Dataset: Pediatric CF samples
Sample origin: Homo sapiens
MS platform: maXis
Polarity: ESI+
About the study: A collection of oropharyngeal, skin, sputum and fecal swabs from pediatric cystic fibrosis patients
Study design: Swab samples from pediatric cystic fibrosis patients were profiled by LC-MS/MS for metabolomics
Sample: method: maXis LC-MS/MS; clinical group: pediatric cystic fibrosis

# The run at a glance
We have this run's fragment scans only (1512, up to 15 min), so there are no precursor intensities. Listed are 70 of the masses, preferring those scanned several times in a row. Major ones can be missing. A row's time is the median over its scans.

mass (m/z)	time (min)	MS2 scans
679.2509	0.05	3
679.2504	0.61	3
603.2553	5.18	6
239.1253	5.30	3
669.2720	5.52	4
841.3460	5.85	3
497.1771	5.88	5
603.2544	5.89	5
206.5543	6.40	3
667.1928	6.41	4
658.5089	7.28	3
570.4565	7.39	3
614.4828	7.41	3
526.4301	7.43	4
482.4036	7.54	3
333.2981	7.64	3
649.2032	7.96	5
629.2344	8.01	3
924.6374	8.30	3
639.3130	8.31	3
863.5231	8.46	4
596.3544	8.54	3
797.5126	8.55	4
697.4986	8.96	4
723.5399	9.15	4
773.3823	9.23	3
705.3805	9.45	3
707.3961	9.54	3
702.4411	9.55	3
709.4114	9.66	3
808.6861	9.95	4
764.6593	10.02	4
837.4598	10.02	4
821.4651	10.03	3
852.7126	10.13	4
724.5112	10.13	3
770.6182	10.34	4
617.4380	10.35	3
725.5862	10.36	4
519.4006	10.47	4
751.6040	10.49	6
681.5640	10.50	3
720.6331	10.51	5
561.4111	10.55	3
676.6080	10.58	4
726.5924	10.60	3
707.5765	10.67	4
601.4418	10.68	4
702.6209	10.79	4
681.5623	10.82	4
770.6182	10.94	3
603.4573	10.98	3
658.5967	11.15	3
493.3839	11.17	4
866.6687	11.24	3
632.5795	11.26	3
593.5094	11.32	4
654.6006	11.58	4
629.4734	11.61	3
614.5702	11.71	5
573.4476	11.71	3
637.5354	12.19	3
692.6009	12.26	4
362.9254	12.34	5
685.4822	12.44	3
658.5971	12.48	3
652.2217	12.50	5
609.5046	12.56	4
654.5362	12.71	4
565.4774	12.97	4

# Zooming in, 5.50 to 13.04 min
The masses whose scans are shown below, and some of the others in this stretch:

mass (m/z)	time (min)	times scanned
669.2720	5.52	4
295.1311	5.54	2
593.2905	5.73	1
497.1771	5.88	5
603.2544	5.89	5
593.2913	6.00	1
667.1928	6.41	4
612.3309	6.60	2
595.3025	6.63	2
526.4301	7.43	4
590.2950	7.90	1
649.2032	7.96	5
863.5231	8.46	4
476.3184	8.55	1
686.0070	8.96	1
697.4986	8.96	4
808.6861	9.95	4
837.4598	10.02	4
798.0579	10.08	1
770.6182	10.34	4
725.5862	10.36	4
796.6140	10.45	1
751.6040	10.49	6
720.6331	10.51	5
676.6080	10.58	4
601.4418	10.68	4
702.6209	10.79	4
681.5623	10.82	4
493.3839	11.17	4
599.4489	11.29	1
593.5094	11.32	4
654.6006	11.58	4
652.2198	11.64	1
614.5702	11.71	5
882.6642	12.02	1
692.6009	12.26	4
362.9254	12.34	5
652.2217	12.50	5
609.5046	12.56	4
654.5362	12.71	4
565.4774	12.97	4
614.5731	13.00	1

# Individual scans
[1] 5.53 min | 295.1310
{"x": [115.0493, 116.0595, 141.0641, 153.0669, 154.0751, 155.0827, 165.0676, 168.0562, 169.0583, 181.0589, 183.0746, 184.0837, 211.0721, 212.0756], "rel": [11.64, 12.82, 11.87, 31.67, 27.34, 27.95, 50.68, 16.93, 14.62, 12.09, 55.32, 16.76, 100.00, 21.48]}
Small ions: 115.0493 C4H7N2O2+.

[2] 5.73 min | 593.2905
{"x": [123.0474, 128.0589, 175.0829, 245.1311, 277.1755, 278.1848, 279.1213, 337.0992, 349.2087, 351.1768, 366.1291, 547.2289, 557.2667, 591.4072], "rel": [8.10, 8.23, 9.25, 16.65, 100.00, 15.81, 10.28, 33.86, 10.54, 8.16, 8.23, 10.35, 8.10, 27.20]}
No annotation.

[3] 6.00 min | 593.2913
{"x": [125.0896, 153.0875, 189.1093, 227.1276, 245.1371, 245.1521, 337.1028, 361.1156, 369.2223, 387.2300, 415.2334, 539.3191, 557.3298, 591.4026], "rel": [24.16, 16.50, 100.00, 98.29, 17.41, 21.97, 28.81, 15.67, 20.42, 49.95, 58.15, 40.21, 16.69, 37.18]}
Best ion formula, uncertain: C29H46NaO11+. This ion alone may not settle the call.

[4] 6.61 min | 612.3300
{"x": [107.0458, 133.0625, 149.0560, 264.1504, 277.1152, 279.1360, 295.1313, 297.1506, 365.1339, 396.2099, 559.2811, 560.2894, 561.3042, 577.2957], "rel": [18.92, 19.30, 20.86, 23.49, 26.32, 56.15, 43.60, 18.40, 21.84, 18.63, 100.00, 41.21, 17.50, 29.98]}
Best ion formula, uncertain: C38H46NO6+. This ion alone may not settle the call.
Peaks:
264.1504 C19H20O+•
279.1360 C19H19O2+
295.1313 C19H19O3+
297.1506 C22H19N+•
559.2811 C38H39O4+ (loss of 2 H2O + NH3)
560.2894 C38H40O4+•
561.3042 C34H43NO6+•
577.2957 C38H41O5+ (loss of H2O + NH3)

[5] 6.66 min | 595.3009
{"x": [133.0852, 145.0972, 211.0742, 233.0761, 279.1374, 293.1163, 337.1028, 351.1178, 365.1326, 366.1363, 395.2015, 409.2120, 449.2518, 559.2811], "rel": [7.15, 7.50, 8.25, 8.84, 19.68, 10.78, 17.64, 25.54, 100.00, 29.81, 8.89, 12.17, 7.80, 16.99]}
Best ion formula, uncertain: C38H43O6+. This scan alone may not settle the call. Some main peaks are unassigned, so the spectrum may be mixed.

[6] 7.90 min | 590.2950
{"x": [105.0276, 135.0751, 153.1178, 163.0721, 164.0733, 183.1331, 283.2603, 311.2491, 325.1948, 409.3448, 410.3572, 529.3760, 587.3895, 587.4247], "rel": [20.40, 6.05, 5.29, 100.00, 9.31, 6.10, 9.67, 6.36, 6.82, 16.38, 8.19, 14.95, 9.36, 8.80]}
Best ion formula, uncertain: C31H44NO10+. This scan alone may not settle the call.

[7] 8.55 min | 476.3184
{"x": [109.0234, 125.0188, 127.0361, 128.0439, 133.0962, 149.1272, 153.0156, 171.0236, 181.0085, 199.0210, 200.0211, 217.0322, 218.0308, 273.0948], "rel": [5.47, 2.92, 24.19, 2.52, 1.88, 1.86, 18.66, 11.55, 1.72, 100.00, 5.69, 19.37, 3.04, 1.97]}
Best ion formula, uncertain: C24H46NO8+. This ion alone may not settle the call. Some main peaks are unassigned, so the spectrum may be mixed.

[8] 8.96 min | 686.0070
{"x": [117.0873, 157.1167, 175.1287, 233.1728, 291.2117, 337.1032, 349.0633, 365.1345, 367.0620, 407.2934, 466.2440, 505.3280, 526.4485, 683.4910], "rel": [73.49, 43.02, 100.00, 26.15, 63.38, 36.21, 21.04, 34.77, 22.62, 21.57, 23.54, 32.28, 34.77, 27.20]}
Unassigned.

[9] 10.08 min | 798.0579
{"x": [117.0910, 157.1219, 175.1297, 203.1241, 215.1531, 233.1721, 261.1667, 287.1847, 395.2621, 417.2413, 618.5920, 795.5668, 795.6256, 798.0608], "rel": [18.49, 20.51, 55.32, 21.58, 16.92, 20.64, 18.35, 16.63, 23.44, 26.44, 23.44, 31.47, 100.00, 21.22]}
Small ions: 157.1219 C9H17O2+, 117.0910 C6H13O2+.

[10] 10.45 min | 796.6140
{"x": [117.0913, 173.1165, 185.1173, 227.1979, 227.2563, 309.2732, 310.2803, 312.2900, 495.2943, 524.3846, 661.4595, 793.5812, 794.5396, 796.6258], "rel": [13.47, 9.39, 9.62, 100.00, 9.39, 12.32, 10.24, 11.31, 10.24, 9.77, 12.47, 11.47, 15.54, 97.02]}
The ion is C42H86NO12+. This scan alone may not settle the call.

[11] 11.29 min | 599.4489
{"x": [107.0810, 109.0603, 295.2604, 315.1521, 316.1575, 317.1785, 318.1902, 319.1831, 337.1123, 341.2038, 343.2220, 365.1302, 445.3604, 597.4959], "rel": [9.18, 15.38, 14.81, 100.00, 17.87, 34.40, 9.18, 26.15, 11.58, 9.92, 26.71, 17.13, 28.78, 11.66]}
Small ions: 107.0810 C3H11N2O2+.

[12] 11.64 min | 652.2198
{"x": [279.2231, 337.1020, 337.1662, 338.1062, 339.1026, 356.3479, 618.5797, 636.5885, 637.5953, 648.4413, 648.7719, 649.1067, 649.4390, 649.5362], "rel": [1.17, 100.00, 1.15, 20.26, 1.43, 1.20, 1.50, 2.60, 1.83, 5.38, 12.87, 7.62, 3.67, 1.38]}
Tentative formulas, best first: C30H38NO15+, score 0.16.

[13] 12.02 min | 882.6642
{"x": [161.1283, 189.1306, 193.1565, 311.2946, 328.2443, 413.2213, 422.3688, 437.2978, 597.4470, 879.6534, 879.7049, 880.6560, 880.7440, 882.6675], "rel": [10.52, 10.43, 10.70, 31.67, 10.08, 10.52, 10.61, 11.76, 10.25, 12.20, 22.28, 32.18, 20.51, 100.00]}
Small ions: 161.1283 C7H17N2O2+.

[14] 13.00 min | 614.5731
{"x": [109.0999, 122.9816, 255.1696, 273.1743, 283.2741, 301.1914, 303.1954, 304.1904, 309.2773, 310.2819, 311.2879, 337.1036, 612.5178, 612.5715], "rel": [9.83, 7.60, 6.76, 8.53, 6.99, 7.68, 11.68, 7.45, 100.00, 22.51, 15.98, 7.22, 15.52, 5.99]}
Best ion formula, uncertain: C37H76NO5+. This scan alone may not settle the call.
Peaks:
109.0999 C8H13+
309.2773 C20H37O2+

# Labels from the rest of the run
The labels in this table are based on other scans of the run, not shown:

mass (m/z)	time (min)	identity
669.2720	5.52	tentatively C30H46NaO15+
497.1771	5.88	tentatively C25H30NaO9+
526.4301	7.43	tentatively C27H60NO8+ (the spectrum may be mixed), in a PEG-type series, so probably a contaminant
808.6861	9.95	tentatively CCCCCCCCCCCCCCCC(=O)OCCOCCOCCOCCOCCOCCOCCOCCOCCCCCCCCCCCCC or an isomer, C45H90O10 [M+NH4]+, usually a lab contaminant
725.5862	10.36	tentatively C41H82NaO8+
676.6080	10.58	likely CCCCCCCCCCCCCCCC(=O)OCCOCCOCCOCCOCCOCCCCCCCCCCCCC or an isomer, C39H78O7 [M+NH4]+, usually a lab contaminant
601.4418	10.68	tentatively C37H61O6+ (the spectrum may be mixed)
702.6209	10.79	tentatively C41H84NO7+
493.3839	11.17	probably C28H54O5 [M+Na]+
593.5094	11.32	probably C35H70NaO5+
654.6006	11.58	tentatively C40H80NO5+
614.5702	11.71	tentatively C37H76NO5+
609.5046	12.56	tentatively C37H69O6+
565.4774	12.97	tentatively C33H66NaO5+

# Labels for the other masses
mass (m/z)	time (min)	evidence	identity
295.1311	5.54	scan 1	not assigned
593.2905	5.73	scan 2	not assigned
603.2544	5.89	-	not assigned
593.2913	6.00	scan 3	tentatively C29H46NaO11+
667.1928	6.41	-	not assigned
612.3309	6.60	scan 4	tentatively C38H46NO6+
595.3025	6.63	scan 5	tentatively C38H43O6+ (the spectrum may be mixed)
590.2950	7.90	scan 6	tentatively C31H44NO10+
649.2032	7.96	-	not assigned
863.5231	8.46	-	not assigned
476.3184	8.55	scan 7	tentatively C24H46NO8+ (the spectrum may be mixed)
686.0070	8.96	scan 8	not assigned
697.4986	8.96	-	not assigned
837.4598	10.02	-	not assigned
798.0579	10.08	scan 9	not assigned
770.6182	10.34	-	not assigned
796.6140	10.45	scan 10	probably C42H86NO12+
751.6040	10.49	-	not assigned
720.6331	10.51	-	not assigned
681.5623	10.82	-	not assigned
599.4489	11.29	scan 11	not assigned
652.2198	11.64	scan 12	not assigned
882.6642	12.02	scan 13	not assigned
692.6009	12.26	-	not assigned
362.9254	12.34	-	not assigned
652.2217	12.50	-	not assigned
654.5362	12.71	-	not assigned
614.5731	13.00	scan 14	tentatively C37H76NO5+